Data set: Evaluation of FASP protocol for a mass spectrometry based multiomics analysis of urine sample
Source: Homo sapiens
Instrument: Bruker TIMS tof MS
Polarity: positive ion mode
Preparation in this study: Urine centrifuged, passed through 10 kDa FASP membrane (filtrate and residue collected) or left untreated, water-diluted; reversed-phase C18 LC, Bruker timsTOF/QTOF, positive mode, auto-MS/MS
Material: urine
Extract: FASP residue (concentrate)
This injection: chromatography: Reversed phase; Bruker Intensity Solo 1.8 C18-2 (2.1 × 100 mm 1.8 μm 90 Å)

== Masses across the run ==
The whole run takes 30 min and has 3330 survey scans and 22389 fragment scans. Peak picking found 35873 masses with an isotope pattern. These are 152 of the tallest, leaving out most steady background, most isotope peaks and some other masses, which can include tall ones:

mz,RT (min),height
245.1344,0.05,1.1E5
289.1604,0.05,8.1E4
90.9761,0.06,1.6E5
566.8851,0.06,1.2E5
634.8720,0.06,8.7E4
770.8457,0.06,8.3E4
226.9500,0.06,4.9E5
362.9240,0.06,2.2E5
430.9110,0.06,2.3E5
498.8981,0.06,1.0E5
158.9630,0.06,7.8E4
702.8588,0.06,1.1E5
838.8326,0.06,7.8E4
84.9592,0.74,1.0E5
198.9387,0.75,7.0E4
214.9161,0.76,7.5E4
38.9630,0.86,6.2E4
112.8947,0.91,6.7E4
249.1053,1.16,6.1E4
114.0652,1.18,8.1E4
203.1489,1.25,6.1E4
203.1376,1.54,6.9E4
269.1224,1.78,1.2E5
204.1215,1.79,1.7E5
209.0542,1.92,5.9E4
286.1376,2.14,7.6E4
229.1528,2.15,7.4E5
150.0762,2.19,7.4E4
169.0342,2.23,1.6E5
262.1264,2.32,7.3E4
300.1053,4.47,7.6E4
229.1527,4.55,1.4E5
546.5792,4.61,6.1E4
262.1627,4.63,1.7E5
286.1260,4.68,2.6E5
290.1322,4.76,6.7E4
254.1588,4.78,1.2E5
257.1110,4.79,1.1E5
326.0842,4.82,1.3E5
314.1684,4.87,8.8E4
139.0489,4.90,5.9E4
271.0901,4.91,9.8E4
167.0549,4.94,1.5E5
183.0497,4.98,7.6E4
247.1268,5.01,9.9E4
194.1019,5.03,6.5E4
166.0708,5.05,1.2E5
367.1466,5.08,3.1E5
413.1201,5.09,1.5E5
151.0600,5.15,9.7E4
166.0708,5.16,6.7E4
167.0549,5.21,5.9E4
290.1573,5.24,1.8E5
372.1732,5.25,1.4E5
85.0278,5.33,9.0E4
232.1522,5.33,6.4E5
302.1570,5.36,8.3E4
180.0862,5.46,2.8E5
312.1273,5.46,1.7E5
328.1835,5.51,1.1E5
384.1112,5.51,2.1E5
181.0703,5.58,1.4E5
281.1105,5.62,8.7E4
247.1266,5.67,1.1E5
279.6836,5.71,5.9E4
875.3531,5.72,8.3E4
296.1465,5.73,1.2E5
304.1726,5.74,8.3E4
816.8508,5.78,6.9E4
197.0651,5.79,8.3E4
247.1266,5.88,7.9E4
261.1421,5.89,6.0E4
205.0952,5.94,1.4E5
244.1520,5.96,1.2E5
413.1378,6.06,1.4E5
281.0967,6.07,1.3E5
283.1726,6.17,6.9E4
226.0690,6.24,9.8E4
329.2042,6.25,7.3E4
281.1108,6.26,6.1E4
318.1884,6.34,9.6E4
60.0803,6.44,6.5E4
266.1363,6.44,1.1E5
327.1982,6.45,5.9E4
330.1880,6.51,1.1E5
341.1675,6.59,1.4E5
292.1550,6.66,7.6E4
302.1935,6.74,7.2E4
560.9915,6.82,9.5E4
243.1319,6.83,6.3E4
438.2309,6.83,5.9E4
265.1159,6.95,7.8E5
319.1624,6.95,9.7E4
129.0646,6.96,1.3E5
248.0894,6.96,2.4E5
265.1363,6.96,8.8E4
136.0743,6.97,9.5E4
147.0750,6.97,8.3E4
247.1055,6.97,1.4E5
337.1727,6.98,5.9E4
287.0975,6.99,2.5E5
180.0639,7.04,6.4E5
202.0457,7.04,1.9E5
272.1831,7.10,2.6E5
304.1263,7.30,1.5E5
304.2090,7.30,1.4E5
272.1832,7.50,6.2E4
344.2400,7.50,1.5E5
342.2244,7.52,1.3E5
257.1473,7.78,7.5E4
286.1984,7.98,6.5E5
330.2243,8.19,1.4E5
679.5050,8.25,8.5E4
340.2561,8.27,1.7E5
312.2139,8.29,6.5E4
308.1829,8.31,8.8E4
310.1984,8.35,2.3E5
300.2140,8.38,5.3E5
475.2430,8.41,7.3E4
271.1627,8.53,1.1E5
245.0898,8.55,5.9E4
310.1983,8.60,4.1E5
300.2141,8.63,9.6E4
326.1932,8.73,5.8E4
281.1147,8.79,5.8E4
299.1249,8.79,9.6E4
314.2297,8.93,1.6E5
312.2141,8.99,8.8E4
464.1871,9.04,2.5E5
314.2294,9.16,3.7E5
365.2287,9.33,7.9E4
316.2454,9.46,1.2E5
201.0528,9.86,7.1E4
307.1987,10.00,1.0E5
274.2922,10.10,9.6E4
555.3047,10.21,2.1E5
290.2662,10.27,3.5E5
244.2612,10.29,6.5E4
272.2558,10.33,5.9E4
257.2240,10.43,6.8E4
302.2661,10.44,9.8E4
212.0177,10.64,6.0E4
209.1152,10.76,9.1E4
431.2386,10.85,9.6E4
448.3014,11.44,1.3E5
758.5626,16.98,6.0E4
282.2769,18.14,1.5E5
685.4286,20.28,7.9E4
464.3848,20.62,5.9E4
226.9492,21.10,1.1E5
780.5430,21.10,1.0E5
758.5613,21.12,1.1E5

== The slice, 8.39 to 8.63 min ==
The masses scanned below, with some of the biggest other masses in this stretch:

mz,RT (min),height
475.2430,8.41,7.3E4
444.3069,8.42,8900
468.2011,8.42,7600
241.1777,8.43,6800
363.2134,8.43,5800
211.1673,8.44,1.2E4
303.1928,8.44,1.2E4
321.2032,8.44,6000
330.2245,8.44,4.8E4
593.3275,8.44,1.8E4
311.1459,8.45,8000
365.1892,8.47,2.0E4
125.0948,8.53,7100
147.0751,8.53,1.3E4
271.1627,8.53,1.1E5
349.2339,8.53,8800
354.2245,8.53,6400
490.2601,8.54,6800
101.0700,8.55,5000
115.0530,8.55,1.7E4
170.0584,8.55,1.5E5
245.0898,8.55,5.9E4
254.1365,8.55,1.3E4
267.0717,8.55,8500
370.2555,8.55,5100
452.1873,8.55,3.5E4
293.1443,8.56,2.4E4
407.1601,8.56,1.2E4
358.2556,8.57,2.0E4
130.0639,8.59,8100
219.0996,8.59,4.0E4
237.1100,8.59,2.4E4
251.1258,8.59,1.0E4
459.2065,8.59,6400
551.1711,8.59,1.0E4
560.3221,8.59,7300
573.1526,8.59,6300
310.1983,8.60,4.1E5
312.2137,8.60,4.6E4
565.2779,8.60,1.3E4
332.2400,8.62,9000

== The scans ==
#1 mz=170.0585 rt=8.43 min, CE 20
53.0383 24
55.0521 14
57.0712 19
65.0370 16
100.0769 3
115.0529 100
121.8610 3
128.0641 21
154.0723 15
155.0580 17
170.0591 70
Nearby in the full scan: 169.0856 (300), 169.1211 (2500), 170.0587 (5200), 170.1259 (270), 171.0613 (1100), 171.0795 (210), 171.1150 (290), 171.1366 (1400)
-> Best ion formula, uncertain: C11H8NO+.

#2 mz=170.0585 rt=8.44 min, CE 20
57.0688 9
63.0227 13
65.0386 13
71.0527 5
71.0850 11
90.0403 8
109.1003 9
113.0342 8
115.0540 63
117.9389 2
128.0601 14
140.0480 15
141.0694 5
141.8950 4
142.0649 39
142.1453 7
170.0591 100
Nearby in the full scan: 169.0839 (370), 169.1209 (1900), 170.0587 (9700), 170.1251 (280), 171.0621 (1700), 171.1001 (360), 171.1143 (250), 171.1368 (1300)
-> C11H8NO+; most likely C11H7NO as [M+H]+. No structure assigned. Estimated probability 0.88.
Assigned peaks: 63.0227: C5H3+ (loss of C6H5NO); 65.0386: C5H5+ (loss of C6H3NO); 115.0540: C9H7+ (loss of C2HNO); 140.0480: C10H6N+ (loss of CH2O); 142.0649: C10H8N+ (loss of CO); 170.0591: C11H8NO+ (precursor)

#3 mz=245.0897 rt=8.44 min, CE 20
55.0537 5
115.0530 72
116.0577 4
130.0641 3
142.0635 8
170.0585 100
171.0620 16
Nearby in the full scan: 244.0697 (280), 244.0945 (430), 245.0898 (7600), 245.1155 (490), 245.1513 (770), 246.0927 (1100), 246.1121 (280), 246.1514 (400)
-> C13H13N2O3+; most likely C13H12N2O3 as [M+H]+. No structure assigned. Estimated probability 0.97. Likely class: Carboxylic acids and derivatives.
Assigned peaks: 55.0537: C4H7+ (loss of C9H6N2O3); 115.0530: C9H7+ (loss of C4H6N2O3); 142.0635: C10H8N+ (loss of C3H5NO3); 170.0585: C11H8NO+ (loss of C2H5NO2)

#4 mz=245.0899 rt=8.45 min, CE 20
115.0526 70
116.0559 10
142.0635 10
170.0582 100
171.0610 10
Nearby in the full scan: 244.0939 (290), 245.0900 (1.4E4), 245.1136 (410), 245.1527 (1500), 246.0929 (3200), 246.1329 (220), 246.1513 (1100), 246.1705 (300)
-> C13H13N2O3+; most likely C13H12N2O3 as [M+H]+. No structure assigned. Estimated probability 0.99. Likely class: Carboxylic acids and derivatives.
Assigned peaks: 115.0526: C9H7+ (loss of C4H6N2O3); 142.0635: C10H8N+ (loss of C3H5NO3); 170.0582: C11H8NO+ (loss of C2H5NO2)

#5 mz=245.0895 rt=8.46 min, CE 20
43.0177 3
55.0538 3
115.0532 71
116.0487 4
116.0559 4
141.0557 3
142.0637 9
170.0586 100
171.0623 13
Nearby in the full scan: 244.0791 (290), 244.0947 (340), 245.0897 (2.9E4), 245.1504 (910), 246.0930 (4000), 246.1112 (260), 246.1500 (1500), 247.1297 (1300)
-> C13H13N2O3+; most likely C13H12N2O3 as [M+H]+. No structure assigned. Estimated probability 0.99. Likely class: Carboxylic acids and derivatives.
Assigned peaks: 115.0532: C9H7+ (loss of C4H6N2O3); 142.0637: C10H8N+ (loss of C3H5NO3); 170.0586: C11H8NO+ (loss of C2H5NO2)

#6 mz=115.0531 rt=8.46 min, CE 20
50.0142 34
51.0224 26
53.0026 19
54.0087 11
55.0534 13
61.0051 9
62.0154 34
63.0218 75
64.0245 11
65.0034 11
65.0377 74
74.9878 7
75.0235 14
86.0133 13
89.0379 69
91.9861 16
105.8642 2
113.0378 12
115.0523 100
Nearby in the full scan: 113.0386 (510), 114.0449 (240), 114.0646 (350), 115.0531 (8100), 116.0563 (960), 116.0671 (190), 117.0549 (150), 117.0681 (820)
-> Appears at about the same time as scan 3, which has this ion among its fragments, so it may be a piece broken off in the ion source. Without that clue: The ion is C9H7+. Estimated probability 0.97.
Assigned peaks: 50.0142: C4H2+•; 51.0224: C4H3+ (loss of C5H4); 63.0218: C5H3+ (loss of C4H4); 65.0377: C5H5+ (loss of C4H2); 89.0379: C7H5+ (loss of C2H2); 115.0523: C9H7+ (precursor)

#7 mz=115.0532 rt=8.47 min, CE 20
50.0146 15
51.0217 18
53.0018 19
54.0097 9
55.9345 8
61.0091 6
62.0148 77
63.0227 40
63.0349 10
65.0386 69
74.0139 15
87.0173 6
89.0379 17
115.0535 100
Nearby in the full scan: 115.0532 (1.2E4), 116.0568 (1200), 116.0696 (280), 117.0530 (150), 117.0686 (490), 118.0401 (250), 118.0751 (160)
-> Comes out with scan 3, whose fragments include this mass, so it may be a piece formed before the scan. From this scan alone: The ion is C9H7+. Estimated probability 0.97.
Assigned peaks: 50.0146: C4H2+•; 51.0217: C4H3+ (loss of C5H4); 63.0227: C5H3+ (loss of C4H4); 65.0386: C5H5+ (loss of C4H2); 89.0379: C7H5+ (loss of C2H2); 115.0535: C9H7+ (precursor)

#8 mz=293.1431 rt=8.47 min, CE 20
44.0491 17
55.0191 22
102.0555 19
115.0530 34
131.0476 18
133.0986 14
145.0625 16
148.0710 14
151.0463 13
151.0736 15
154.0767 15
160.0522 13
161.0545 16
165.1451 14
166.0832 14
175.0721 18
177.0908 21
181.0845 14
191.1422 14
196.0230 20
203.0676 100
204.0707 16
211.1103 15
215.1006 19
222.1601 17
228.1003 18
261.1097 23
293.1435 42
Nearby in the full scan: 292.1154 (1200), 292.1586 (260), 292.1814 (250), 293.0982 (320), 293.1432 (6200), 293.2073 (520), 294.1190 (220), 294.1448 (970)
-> Small ions: 44.0491 C2H6N+.

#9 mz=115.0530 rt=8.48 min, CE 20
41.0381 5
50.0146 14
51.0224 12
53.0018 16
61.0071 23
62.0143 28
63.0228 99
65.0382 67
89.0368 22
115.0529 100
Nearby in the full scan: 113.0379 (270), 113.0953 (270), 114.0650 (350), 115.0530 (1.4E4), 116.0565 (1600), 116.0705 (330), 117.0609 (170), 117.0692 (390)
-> Appears at about the same time as scan 3, whose fragments include this mass, so it may be a piece formed before the scan. Going by this scan only: The ion is C9H7+. Estimated probability 0.97.
Assigned peaks: 50.0146: C4H2+•; 51.0224: C4H3+ (loss of C5H4); 63.0228: C5H3+ (loss of C4H4); 65.0382: C5H5+ (loss of C4H2); 115.0529: C9H7+ (precursor)

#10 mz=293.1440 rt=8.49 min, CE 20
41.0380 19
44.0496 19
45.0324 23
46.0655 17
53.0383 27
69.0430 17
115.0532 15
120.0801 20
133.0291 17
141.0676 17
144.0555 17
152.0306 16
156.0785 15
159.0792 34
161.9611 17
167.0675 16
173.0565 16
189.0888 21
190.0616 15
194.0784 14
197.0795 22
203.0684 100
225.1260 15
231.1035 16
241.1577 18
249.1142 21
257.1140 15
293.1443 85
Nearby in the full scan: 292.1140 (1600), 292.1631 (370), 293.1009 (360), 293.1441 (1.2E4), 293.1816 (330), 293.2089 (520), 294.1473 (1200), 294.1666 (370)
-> A weak lead: FA 8:1 amide of glutamine, C13H22N2O4, [M+Na]+. Another ion of the same compound would help confirm this. Estimated probability 0.53.
Assigned peaks: 41.0380: C3H5+; 44.0496: C2H6N+; 45.0324: C2H5O+; 46.0655: C2H8N+; 53.0383: C4H5+; 115.0532: C9H7+; 120.0801: C8H10N+ (loss of C5H12NNaO4); 144.0555: C10H8O+•; 152.0306: C5H7NNaO3+ (loss of C8H15NO); 159.0792: C11H11O+; 167.0675: C7H12NaO3+ (loss of C6H10N2O); 173.0565: C9H10NaO2+ (loss of C4H12N2O2); 189.0888: C12H13O2+; 197.0795: C10H13O4+ (loss of C3H9N2Na); 293.1443: C13H22N2NaO4+ (precursor)

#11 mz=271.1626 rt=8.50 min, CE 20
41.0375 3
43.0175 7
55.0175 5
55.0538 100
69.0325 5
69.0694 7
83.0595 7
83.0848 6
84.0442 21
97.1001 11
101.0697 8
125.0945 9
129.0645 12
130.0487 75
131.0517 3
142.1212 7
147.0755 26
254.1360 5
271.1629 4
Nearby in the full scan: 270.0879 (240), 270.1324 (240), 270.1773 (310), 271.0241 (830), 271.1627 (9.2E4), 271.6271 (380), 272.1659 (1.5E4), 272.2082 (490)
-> Comes out with scan 10, and the two masses fit one molecule, C13H22N2O4, as [M+Na]+ there and [M+H]+ here. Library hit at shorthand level: FA 8:1 amide of glutamine | C13H22N2O4 | [M+H]+. Class: N-acyl amide.
Assigned peaks: 55.0175: C3H3O+; 55.0538: C4H7+; 69.0325: C4H5O+; 69.0694: C5H9+; 83.0595: C4H7N2+ (loss of C9H16O4); 83.0848: C6H11+ (loss of C7H12N2O4); 84.0442: C4H6NO+ (loss of C9H17NO3); 97.1001: C7H13+ (loss of C6H10N2O4); 101.0697: C4H9N2O+ (loss of C9H14O3); 125.0945: C8H13O+ (loss of C5H10N2O3); 129.0645: C5H9N2O2+ (loss of C8H14O2); 130.0487: C5H8NO3+ (loss of C8H15NO); 142.1212: C8H16NO+ (loss of C5H7NO3); 147.0755: C5H11N2O3+ (loss of C8H12O); 254.1360: C13H20NO4+ (loss of NH3); 271.1629: C13H23N2O4+ (precursor)

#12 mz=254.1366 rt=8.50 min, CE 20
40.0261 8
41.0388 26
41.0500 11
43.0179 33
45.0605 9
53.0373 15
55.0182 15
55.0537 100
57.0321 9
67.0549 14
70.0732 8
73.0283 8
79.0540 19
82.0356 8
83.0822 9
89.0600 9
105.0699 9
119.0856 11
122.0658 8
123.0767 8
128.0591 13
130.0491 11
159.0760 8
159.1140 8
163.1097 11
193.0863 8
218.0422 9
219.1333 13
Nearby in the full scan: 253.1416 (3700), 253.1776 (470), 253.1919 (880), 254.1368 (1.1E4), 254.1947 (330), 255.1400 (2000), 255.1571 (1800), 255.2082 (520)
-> Elutes with scan 11, and together they fit one molecule, C13H22N2O4, as [M+H]+ there and [M+H-NH3]+ here. That would make the ion C13H20NO4+.
Assigned peaks: 41.0388: C3H5+; 43.0179: C2H3O+; 53.0373: C4H5+; 55.0182: C3H3O+ (loss of C10H17NO3); 55.0537: C4H7+ (loss of C9H13NO4); 57.0321: C3H5O+ (loss of C10H15NO3); 73.0283: C3H5O2+ (loss of C10H15NO2); 79.0540: C6H7+ (loss of C7H13NO4); 89.0600: C4H9O2+ (loss of C9H11NO2); 105.0699: C8H9+ (loss of C5H11NO4); 119.0856: C9H11+ (loss of C4H9NO4); 130.0491: C5H8NO3+ (loss of C8H12O); 163.1097: C11H15O+ (loss of C2H5NO3)

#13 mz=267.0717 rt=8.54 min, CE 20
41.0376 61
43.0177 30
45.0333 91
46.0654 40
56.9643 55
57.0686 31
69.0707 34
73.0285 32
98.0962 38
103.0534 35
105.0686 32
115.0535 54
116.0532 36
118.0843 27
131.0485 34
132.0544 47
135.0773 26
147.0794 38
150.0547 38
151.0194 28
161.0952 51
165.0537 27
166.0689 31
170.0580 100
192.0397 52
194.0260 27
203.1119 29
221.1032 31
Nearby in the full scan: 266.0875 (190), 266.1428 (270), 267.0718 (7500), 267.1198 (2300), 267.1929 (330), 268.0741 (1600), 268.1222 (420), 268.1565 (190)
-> Appears at about the same time as scan 3, and together they fit one molecule, C13H12N2O3, as [M+H]+ there and [M+Na]+ here. That would make the ion C13H12N2NaO3+.
Assigned peaks: 41.0376: C3H5+; 43.0177: C2H3O+; 45.0333: C2H5O+; 73.0285: C3H5O2+ (loss of C10H7N2NaO); 103.0534: C8H7+ (loss of C5H5N2NaO3); 105.0686: C8H9+ (loss of C5H3N2NaO3); 115.0535: C9H7+ (loss of C4H5N2NaO3); 131.0485: C9H7O+ (loss of C4H5N2NaO2); 147.0794: C10H11O+ (loss of C3HN2NaO2); 150.0547: C8H8NO2+ (loss of C5H4NNaO); 165.0537: C9H9O3+ (loss of C4H3N2Na); 170.0580: C11H8NO+ (loss of C2H4NNaO2); 192.0397: C11H7NNaO+ (loss of C2H5NO2)

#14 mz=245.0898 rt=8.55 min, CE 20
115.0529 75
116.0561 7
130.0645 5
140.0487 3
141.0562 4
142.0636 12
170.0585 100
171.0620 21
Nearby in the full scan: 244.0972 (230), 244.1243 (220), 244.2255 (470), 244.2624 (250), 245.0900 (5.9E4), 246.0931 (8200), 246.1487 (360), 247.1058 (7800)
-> C13H13N2O3+; most likely C13H12N2O3 as [M+H]+. No structure assigned. Estimated probability 0.99. Likely class: Carboxylic acids and derivatives.
Assigned peaks: 115.0529: C9H7+ (loss of C4H6N2O3); 130.0645: C9H8N+ (loss of C4H5NO3); 142.0636: C10H8N+ (loss of C3H5NO3); 170.0585: C11H8NO+ (loss of C2H5NO2)

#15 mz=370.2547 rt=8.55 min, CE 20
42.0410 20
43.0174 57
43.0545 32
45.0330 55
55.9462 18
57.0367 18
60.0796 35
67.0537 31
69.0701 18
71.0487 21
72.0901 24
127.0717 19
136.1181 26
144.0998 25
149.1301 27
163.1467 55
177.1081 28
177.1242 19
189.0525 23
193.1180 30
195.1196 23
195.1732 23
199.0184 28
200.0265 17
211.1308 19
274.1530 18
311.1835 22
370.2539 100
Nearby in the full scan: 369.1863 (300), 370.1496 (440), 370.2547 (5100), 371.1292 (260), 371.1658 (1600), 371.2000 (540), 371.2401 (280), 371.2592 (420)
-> Neutral losses: C3H9N to 311.1835. Small ions: 163.1467 C12H19+, 71.0487 C4H7O+, 67.0537 C5H7+, 45.0330 C2H5O+, 43.0174 C2H3O+.

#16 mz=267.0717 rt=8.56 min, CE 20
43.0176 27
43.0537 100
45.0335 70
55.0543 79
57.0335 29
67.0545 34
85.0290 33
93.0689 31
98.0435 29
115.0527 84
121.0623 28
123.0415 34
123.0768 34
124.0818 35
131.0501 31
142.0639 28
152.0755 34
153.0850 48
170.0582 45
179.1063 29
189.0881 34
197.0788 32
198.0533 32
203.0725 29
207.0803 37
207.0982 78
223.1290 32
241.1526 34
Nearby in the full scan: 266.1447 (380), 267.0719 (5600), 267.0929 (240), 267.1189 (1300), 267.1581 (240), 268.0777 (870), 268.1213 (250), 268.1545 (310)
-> Appears at about the same time as scan 3, and together they fit one molecule, C13H12N2O3, as [M+H]+ there and [M+Na]+ here. That would make the ion C13H12N2NaO3+.

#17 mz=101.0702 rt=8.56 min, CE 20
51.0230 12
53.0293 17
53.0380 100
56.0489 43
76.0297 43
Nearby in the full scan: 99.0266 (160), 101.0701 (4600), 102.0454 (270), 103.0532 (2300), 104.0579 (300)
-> Neutral losses: CH3NO to 56.0489. Small ions: 56.0489 C3H6N+, 53.0380 C4H5+.

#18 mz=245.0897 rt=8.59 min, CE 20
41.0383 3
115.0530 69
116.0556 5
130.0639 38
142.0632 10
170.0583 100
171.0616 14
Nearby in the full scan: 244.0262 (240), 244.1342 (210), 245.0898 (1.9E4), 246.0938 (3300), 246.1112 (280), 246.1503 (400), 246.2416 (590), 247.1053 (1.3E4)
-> C13H13N2O3+; most likely C13H12N2O3 as [M+H]+. No structure assigned. Estimated probability 0.96. Likely class: Carboxylic acids and derivatives.
Assigned peaks: 115.0530: C9H7+ (loss of C4H6N2O3); 130.0639: C9H8N+ (loss of C4H5NO3); 142.0632: C10H8N+ (loss of C3H5NO3); 170.0583: C11H8NO+ (loss of C2H5NO2)

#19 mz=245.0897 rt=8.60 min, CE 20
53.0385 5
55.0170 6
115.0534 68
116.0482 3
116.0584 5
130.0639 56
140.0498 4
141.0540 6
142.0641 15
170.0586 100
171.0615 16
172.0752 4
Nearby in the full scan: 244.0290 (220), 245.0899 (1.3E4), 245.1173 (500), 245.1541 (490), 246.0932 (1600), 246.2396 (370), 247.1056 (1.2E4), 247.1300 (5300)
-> C13H13N2O3+; most likely C13H12N2O3 as [M+H]+. No structure assigned. Estimated probability 0.94. Likely class: Carboxylic acids and derivatives.
Assigned peaks: 53.0385: C4H5+ (loss of C9H8N2O3); 55.0170: C3H3O+ (loss of C10H10N2O2); 115.0534: C9H7+ (loss of C4H6N2O3); 130.0639: C9H8N+ (loss of C4H5NO3); 141.0540: C7H9O3+ (loss of C6H4N2); 142.0641: C10H8N+ (loss of C3H5NO3); 170.0586: C11H8NO+ (loss of C2H5NO2)

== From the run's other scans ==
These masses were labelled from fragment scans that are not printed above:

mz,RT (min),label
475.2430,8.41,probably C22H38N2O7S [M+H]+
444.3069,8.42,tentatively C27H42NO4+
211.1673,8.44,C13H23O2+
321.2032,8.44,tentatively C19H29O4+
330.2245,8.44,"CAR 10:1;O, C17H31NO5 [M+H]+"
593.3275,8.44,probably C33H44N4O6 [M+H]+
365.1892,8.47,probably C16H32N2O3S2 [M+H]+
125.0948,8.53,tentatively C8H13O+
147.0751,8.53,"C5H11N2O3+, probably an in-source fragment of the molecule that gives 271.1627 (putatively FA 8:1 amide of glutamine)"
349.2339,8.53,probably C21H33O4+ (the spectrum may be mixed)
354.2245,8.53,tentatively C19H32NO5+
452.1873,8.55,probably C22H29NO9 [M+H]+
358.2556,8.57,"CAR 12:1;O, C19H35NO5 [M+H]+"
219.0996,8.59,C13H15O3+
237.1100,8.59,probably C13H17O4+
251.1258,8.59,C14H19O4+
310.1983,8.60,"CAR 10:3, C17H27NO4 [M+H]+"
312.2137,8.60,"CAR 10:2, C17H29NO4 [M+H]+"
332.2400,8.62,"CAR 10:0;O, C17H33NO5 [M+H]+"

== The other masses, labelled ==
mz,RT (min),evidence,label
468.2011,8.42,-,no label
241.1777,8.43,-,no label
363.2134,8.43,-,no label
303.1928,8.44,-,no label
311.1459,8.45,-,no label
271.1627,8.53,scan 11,"putatively FA 8:1 amide of glutamine, C13H22N2O4 [M+H]+"
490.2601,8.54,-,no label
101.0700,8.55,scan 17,no label
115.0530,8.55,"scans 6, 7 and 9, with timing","C9H7+, probably an in-source fragment of the molecule that gives 245.0898 (C13H12N2O3)"
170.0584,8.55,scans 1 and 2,probably C11H7NO [M+H]+
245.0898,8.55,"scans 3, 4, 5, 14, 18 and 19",probably C13H12N2O3 [M+H]+
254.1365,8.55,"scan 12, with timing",probably [M+H-NH3]+ of the molecule that gives 271.1627 (putatively FA 8:1 amide of glutamine)
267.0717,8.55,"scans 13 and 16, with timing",probably [M+Na]+ of the molecule that gives 245.0898 (C13H12N2O3)
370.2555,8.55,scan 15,no label
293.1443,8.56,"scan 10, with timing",probably [M+Na]+ of the molecule that gives 271.1627 (putatively FA 8:1 amide of glutamine)
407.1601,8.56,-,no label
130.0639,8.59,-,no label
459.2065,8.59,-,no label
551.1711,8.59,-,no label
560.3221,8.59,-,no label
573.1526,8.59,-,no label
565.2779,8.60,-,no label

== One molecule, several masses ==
- At 8.53 min, 4 masses probably come from one molecule, putatively FA 8:1 amide of glutamine (C13H22N2O4): 271.1627 [M+H]+, 293.1443 [M+Na]+, 254.1365 [M+H-NH3]+ and 147.0751 fragment.
- At 8.55 min, 3 masses probably come from one molecule, C13H12N2O3: 245.0898 [M+H]+, 267.0717 [M+Na]+ and 115.0530 fragment.